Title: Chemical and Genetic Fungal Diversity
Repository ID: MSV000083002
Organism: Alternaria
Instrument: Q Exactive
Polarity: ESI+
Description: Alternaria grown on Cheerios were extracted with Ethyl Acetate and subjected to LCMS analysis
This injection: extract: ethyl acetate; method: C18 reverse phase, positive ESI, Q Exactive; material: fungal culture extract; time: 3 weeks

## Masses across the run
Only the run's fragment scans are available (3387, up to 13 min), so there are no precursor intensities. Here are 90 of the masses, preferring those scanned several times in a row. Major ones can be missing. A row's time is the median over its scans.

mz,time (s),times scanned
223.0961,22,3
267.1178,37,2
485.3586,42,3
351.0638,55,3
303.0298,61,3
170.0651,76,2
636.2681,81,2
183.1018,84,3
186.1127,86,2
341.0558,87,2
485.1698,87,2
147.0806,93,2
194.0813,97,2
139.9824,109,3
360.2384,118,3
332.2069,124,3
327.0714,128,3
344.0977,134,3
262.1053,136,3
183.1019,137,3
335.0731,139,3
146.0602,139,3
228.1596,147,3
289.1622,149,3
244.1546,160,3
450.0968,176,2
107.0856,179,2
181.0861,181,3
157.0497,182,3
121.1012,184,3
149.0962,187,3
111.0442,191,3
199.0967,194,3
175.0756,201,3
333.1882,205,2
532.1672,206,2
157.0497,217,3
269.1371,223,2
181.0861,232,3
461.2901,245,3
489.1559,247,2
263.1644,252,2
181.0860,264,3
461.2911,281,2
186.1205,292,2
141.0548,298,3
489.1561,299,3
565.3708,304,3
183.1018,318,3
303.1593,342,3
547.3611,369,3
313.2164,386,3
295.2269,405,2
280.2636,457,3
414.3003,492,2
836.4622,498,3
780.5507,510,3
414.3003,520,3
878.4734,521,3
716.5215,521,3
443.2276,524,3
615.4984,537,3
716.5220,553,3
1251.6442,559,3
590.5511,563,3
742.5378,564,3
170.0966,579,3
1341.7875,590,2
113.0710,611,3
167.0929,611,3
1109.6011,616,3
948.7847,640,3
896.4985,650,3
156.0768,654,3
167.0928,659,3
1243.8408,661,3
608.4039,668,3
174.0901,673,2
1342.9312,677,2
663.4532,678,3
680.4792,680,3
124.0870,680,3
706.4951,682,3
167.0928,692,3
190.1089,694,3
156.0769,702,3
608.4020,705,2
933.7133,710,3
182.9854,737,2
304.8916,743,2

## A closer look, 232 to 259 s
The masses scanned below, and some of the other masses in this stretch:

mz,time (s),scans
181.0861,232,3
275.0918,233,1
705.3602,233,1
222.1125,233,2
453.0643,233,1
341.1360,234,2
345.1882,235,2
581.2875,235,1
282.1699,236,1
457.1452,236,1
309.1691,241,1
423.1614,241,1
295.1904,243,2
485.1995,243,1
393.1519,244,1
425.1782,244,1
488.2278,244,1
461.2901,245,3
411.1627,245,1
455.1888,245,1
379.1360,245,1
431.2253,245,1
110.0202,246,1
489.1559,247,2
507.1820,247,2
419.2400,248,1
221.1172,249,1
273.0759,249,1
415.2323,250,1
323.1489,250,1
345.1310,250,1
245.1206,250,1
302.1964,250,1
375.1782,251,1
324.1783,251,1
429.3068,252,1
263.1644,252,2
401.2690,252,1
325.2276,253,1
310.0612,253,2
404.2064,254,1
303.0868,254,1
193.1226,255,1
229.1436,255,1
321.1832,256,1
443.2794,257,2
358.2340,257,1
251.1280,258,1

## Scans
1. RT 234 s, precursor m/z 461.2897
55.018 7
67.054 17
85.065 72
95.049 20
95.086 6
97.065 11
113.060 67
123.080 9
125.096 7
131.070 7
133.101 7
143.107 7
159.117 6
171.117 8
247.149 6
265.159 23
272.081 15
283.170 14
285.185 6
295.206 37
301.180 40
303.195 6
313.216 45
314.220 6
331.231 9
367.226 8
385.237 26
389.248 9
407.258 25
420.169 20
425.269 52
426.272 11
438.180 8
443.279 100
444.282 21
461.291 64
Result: Composition C27H41O6+; not identified further.
Annotated peaks: m/z 461.291 precursor; m/z 443.279 C27H39O5+; m/z 425.269 C27H37O4+; m/z 407.258 C27H35O3+; m/z 389.248 C27H33O2+; m/z 385.237 C24H33O4+; m/z 367.226 C24H31O3+; m/z 313.216 C21H29O2+; m/z 303.195 C19H27O3+; m/z 301.180 C19H25O3+; m/z 295.206 C21H27O+; m/z 285.185 C19H25O2+; m/z 283.170 C19H23O2+; m/z 247.149 C19H19+; m/z 171.117 C13H15+; m/z 159.117 C12H15+; m/z 143.107 C8H15O2+; m/z 133.101 C10H13+; m/z 131.070 C6H11O3+; m/z 125.096 C8H13O+; m/z 123.080 C8H11O+; m/z 113.060 C6H9O2+; m/z 97.065 C6H9O+; m/z 95.086 C7H11+; m/z 95.049 C6H7O+; m/z 85.065 C5H9O+; m/z 67.054 C5H7+; m/z 55.018 C3H3O+

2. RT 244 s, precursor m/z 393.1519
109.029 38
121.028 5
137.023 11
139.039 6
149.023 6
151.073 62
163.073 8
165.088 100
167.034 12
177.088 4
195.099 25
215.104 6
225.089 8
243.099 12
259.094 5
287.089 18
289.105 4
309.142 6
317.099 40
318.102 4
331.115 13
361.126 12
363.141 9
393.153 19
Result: Ion C18H26NaO8+, likely [M+Na]+ of C18H26O8; structure open. A better scan would help confirm this.
Structure candidates for C18H26O8 [M+Na]+, most likely first: O=C(O)C1CCC(CCC2CCC(C(=O)O)C(C(=O)O)C2)CC1C(=O)O (5%); O=C(O)CCC1(CCC(=O)O)C=CCCC1(CCC(=O)O)CCC(=O)O (in silico) (4%); C=CCCCCCCCCC1CC2(OC(=O)C(O)C2(O)C(=O)O)C(=O)O1 (4%); CC(C1CCCC(C(=O)O)C1C(=O)O)C1CCCC(C(=O)O)C1C(=O)O (3%); something else (84%)
Annotated peaks: m/z 393.153 precursor; m/z 363.141 C17H24NaO7+; m/z 361.126 C17H22NaO7+; m/z 331.115 C16H20NaO6+; m/z 317.099 C15H18NaO6+; m/z 289.105 C14H18NaO5+; m/z 287.089 C14H16NaO5+; m/z 259.094 C13H16NaO4+; m/z 243.099 C13H16NaO3+; m/z 225.089 C13H14NaO2+; m/z 215.104 C12H16NaO2+; m/z 195.099 C9H16NaO3+; m/z 177.088 C9H14NaO2+; m/z 167.034 C8H7O4+; m/z 165.088 C8H14NaO2+; m/z 163.073 C8H12NaO2+; m/z 151.073 C7H12NaO2+; m/z 149.023 C8H5O3+; m/z 139.039 C7H7O3+; m/z 137.023 C7H5O3+; m/z 121.028 C7H5O2+; m/z 109.029 C6H5O2+

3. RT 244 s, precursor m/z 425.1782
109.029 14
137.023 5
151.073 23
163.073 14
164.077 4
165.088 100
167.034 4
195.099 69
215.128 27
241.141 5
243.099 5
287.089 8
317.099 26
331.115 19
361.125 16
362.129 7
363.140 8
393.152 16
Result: Mass differences fit CH4O to 393.152. Low-mass fragments fit 109.029 C6H5O2+. No confident formula. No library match.

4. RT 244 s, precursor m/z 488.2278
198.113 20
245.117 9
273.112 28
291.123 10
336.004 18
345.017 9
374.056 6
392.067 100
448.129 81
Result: Ion formula probably C26H34NO8+. A better scan would help confirm this. Some main peaks are unassigned, so the spectrum may be mixed.

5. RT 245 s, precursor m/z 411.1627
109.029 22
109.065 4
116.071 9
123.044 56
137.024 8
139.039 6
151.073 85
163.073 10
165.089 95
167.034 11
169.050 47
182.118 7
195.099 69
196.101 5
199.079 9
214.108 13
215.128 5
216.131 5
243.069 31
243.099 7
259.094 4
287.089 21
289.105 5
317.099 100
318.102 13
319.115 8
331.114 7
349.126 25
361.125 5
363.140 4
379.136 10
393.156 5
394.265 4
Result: Mass differences fit CH4O to 379.136. Low-mass fragments fit 169.050 C8H9O4+, 139.039 C7H7O3+, 123.044 C7H7O2+, 116.071 C5H10NO2+, 109.029 C6H5O2+. No confident formula. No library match.

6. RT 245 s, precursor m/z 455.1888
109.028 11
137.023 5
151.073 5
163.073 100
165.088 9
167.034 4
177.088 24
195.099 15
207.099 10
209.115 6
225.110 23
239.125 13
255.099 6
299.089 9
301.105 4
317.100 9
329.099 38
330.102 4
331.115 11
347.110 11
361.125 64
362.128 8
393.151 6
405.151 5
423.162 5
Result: Ion formula probably C20H32NaO10+. Another ion of the same compound would help confirm this.
Annotated peaks: m/z 423.162 C19H28NaO9+; m/z 239.125 C11H20NaO4+; m/z 225.110 C10H18NaO4+; m/z 209.115 C10H18NaO3+; m/z 207.099 C10H16NaO3+; m/z 195.099 C9H16NaO3+; m/z 177.088 C9H14NaO2+; m/z 167.034 C8H7O4+; m/z 165.088 C8H14NaO2+; m/z 163.073 C8H12NaO2+; m/z 151.073 C7H12NaO2+; m/z 137.023 C7H5O3+; m/z 109.028 C6H5O2+

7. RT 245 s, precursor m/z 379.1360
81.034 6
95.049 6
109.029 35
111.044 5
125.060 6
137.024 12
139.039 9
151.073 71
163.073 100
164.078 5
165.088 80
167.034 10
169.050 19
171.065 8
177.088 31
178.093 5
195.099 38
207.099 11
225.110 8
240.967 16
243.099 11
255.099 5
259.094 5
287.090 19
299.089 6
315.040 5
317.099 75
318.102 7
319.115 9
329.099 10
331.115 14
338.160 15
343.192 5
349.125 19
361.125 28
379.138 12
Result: Mass differences fit H2O to 361.125, CH2O to 349.125. Low-mass fragments fit 171.065 C8H11O4+, 169.050 C8H9O4+, 139.039 C7H7O3+, 125.060 C7H9O2+, 111.044 C6H7O2+, 109.029 C6H5O2+, 95.049 C6H7O+, 81.034 C5H5O+. Tentative formulas, best first: C17H24NaO8+ 0.21. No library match.

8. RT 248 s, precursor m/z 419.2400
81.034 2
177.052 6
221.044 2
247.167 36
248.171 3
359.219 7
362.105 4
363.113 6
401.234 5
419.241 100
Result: Ion C22H36NaO6+, likely [M+Na]+ of C22H36O6; structure open.
Annotated peaks: m/z 419.241 precursor; m/z 359.219 C20H32NaO4+; m/z 247.167 C14H24NaO2+; m/z 177.052 C8H10NaO3+; m/z 81.034 C5H5O+

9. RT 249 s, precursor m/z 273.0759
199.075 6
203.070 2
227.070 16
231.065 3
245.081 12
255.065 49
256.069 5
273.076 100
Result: Composition C15H13O5+; not identified further.
Annotated peaks: m/z 273.076 precursor; m/z 255.065 C15H11O4+; m/z 245.081 C14H13O4+; m/z 231.065 C13H11O4+; m/z 227.070 C14H11O3+; m/z 203.070 C12H11O3+; m/z 199.075 C13H11O2+

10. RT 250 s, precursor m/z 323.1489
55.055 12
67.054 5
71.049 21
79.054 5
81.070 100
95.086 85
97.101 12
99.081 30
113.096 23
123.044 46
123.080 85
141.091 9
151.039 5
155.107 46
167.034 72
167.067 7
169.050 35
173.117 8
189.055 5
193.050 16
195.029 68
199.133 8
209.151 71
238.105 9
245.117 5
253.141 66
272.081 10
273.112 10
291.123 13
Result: Tentatively COC1CCCC(C)OC(=O)Cc2cc(O)cc(O)c2C(=O)C1 (C17H22O6, [M+H]+).
Structure candidates for C17H22O6 [M+H]+, most likely first: COC1CCCC(C)OC(=O)Cc2cc(O)cc(O)c2C(=O)C1 (57%); COC1CCC(=O)c2c(O)cc(O)cc2CC(=O)OC(C)CC1 (5%); something else (38%)
Annotated peaks: m/z 291.123 C16H19O5+; m/z 273.112 C16H17O4+; m/z 245.117 C15H17O3+; m/z 199.133 C11H19O3+; m/z 195.029 C9H7O5+; m/z 193.050 C10H9O4+; m/z 189.055 C11H9O3+; m/z 173.117 C9H17O3+; m/z 169.050 C8H9O4+; m/z 167.034 C8H7O4+; m/z 155.107 C9H15O2+; m/z 151.039 C8H7O3+; m/z 141.091 C8H13O2+; m/z 123.080 C8H11O+; m/z 123.044 C7H7O2+; m/z 113.096 C7H13O+; m/z 99.081 C6H11O+; m/z 97.101 C7H13+; m/z 95.086 C7H11+; m/z 81.070 C6H9+; m/z 79.054 C6H7+; m/z 71.049 C4H7O+; m/z 67.054 C5H7+; m/z 55.055 C4H7+

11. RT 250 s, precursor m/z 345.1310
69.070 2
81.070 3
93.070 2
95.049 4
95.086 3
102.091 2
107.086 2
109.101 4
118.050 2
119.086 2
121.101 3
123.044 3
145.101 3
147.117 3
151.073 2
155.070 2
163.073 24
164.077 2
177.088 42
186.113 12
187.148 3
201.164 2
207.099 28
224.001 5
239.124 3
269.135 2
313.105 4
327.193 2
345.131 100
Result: Appears at about the same time as scan 10, and the two masses fit one molecule, C17H22O6, as [M+H]+ there and [M+Na]+ here. That would make the ion C17H22NaO6+.
Annotated peaks: m/z 345.131 precursor; m/z 313.105 C16H18NaO5+; m/z 207.099 C10H16NaO3+; m/z 187.148 C14H19+; m/z 177.088 C9H14NaO2+; m/z 163.073 C8H12NaO2+; m/z 155.070 C8H11O3+; m/z 151.073 C7H12NaO2+; m/z 147.117 C11H15+; m/z 145.101 C11H13+; m/z 123.044 C7H7O2+; m/z 121.101 C9H13+; m/z 119.086 C9H11+; m/z 109.101 C8H13+; m/z 107.086 C8H11+; m/z 95.086 C7H11+; m/z 95.049 C6H7O+; m/z 93.070 C7H9+; m/z 81.070 C6H9+; m/z 69.070 C5H9+

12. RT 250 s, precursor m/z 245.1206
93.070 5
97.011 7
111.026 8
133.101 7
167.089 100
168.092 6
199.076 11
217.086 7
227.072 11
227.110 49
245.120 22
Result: Composition C12H21O3S+; not identified further.
Annotated peaks: m/z 245.120 precursor; m/z 227.110 C12H19O2S+; m/z 167.089 C10H15S+; m/z 133.101 C10H13+; m/z 111.026 C6H7S+; m/z 97.011 C5H5S+; m/z 93.070 C7H9+

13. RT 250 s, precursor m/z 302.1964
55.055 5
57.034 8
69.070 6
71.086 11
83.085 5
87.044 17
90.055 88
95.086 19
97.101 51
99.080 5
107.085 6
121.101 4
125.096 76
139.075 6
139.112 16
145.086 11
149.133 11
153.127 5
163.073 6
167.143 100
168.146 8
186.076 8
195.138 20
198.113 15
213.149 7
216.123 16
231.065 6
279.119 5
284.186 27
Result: Ion C15H28NO5+, likely [M+H]+ of C15H27NO5; structure open.
Annotated peaks: m/z 284.186 C15H26NO4+; m/z 216.123 C10H18NO4+; m/z 213.149 C12H21O3+; m/z 198.113 C10H16NO3+; m/z 195.138 C12H19O2+; m/z 186.076 C8H12NO4+; m/z 167.143 C11H19O+; m/z 153.127 C10H17O+; m/z 149.133 C11H17+; m/z 145.086 C7H13O3+; m/z 139.112 C9H15O+; m/z 139.075 C8H11O2+; m/z 125.096 C8H13O+; m/z 121.101 C9H13+; m/z 107.085 C8H11+; m/z 99.080 C6H11O+; m/z 97.101 C7H13+; m/z 95.086 C7H11+; m/z 90.055 C3H8NO2+; m/z 87.044 C4H7O2+; m/z 83.085 C6H11+; m/z 71.086 C5H11+; m/z 69.070 C5H9+; m/z 57.034 C3H5O+; m/z 55.055 C4H7+

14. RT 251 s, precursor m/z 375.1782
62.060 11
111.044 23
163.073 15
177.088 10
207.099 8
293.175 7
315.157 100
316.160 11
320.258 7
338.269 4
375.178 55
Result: Ion C19H28NaO6+, likely [M+Na]+ of C19H28O6; structure open.
Structure candidates for C19H28O6 [M+Na]+, most likely first: CC(=O)OCC12OC3C=C(C)C(O)CC3(C)C1(C)CCC2OC(C)=O (8%); C=CC(C)C(=O)C=C(CCC(=C)COC(C)=O)C(C)(O)COC(C)=O (3%); something else (89%)
Annotated peaks: m/z 375.178 precursor; m/z 315.157 C17H24NaO4+; m/z 293.175 C17H25O4+; m/z 207.099 C10H16NaO3+; m/z 177.088 C9H14NaO2+; m/z 163.073 C8H12NaO2+; m/z 111.044 C6H7O2+

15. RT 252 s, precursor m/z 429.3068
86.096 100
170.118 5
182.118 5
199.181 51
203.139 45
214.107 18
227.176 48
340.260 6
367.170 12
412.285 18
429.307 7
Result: Ion C21H41N4O5+, likely [M+H]+ of C21H40N4O5; structure open.
Annotated peaks: m/z 429.307 precursor; m/z 340.260 C18H34N3O3+; m/z 227.176 C12H23N2O2+; m/z 214.107 C10H16NO4+; m/z 203.139 C9H19N2O3+; m/z 199.181 C11H23N2O+; m/z 182.118 C10H16NO2+; m/z 170.118 C9H16NO2+; m/z 86.096 C5H12N+

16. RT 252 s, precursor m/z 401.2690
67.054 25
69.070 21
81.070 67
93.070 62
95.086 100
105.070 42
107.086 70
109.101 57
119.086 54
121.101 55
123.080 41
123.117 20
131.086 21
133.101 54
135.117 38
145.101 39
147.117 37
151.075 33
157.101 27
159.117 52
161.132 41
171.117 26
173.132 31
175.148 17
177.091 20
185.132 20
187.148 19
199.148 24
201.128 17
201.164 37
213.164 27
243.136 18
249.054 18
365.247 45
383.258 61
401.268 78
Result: Composition C25H37O4+; not identified further.
Annotated peaks: m/z 401.268 precursor; m/z 383.258 C25H35O3+; m/z 365.247 C25H33O2+; m/z 213.164 C16H21+; m/z 201.164 C15H21+; m/z 201.128 C14H17O+; m/z 199.148 C15H19+; m/z 187.148 C14H19+; m/z 185.132 C14H17+; m/z 177.091 C11H13O2+; m/z 175.148 C13H19+; m/z 173.132 C13H17+; m/z 171.117 C13H15+; m/z 161.132 C12H17+; m/z 159.117 C12H15+; m/z 157.101 C12H13+; m/z 151.075 C9H11O2+; m/z 147.117 C11H15+; m/z 145.101 C11H13+; m/z 135.117 C10H15+; m/z 133.101 C10H13+; m/z 131.086 C10H11+; m/z 123.117 C9H15+; m/z 123.080 C8H11O+; m/z 121.101 C9H13+; m/z 119.086 C9H11+; m/z 109.101 C8H13+; m/z 107.086 C8H11+; m/z 105.070 C8H9+; m/z 95.086 C7H11+; m/z 93.070 C7H9+; m/z 81.070 C6H9+; m/z 69.070 C5H9+; m/z 67.054 C5H7+

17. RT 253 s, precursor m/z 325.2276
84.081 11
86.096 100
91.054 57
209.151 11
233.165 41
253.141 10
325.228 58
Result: Level 3: C21H29N2O | [M]+ | Denatonium or isomer | CC[N+](CC)(CC(=O)Nc1c(C)cccc1C)Cc1ccccc1.
Annotated peaks: m/z 325.228 precursor; m/z 233.165 C14H21N2O+; m/z 91.054 C7H7+; m/z 86.096 C5H12N+; m/z 84.081 C5H10N+

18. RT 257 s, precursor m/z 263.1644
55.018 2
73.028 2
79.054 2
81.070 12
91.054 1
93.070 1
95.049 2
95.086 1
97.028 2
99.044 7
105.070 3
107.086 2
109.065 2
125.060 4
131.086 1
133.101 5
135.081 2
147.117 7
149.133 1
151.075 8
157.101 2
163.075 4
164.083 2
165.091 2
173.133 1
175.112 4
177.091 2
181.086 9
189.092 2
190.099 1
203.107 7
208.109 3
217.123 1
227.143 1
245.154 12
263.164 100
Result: Composition C16H23O3+; not identified further.
Structure candidates for C16H24O4 [M+H-H2O]+, most likely first: CC1CCCC=CC2CC(O)CC2C(O)C=CC(=O)O1 (28%); something else (72%)
Annotated peaks: m/z 263.164 precursor; m/z 245.154 C16H21O2+; m/z 227.143 C16H19O+; m/z 217.123 C14H17O2+; m/z 208.109 C12H16O3+•; m/z 203.107 C13H15O2+; m/z 190.099 C12H14O2+•; m/z 189.092 C12H13O2+; m/z 181.086 C10H13O3+; m/z 177.091 C11H13O2+; m/z 175.112 C12H15O+; m/z 173.133 C13H17+; m/z 165.091 C10H13O2+; m/z 164.083 C10H12O2+•; m/z 163.075 C10H11O2+; m/z 157.101 C12H13+; m/z 151.075 C9H11O2+; m/z 149.133 C11H17+; m/z 147.117 C11H15+; m/z 135.081 C9H11O+; m/z 133.101 C10H13+; m/z 131.086 C10H11+; m/z 125.060 C7H9O2+; m/z 109.065 C7H9O+; m/z 107.086 C8H11+; m/z 105.070 C8H9+; m/z 99.044 C5H7O2+; m/z 97.028 C5H5O2+; m/z 95.086 C7H11+; m/z 95.049 C6H7O+; m/z 93.070 C7H9+; m/z 91.054 C7H7+; m/z 81.070 C6H9+; m/z 79.054 C6H7+; m/z 73.028 C3H5O2+; m/z 55.018 C3H3O+

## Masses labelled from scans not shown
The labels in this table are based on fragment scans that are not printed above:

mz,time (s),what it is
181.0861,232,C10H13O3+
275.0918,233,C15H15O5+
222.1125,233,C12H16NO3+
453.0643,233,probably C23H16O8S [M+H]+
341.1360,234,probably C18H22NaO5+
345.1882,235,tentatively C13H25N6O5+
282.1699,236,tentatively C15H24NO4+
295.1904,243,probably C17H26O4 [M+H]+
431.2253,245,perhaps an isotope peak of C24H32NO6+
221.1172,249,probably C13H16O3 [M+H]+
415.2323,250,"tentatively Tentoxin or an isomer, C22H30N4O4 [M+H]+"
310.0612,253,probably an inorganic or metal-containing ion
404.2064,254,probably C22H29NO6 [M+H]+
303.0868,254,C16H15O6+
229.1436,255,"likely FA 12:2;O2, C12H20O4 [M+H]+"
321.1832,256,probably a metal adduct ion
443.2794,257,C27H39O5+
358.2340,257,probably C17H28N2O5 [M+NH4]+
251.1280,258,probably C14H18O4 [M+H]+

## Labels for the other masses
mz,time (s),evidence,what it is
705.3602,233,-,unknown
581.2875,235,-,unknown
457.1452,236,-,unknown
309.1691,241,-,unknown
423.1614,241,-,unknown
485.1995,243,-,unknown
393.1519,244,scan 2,probably C18H26O8 [M+Na]+
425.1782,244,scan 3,unknown
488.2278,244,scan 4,tentatively C26H34NO8+ (the spectrum may be mixed)
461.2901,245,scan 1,C27H41O6+
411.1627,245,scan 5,unknown
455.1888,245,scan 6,tentatively C20H32NaO10+
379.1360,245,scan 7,unknown
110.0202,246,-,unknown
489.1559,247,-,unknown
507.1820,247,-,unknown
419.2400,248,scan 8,probably C22H36O6 [M+Na]+
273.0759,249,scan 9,C15H13O5+
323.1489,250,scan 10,"tentatively COC1CCCC(C)OC(=O)Cc2cc(O)cc(O)c2C(=O)C1, C17H22O6 [M+H]+"
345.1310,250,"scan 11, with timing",probably [M+Na]+ of the molecule that gives 323.1489 (tentatively COC1CCCC(C)OC(=O)Cc2cc(O)cc(O)c2C(=O)C1)
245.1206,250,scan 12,C12H21O3S+
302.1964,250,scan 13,probably C15H27NO5 [M+H]+
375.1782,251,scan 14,probably C19H28O6 [M+Na]+
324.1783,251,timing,probably [M+Na]+ of the molecule that gives 302.1964 (C15H27NO5)
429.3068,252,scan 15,probably C21H40N4O5 [M+H]+
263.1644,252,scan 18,C16H23O3+
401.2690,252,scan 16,C25H37O4+
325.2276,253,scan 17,"tentatively Denatonium or an isomer, C21H29N2O [M]+, usually a lab contaminant"
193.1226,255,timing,probably [M+H-2H2O]+ of the molecule that gives 229.1436 (likely FA 12:2;O2)

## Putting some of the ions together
- At 250 s, 2 masses probably come from one molecule, tentatively COC1CCCC(C)OC(=O)Cc2cc(O)cc(O)c2C(=O)C1 (C17H22O6): 323.1489 [M+H]+ and 345.1310 [M+Na]+.
- At 250 s, 2 masses probably come from one molecule, C15H27NO5: 302.1964 [M+H]+ and 324.1783 [M+Na]+.
- At 255 s, 2 masses probably come from one molecule, likely FA 12:2;O2 (C12H20O4): 229.1436 [M+H]+ and 193.1226 [M+H-2H2O]+.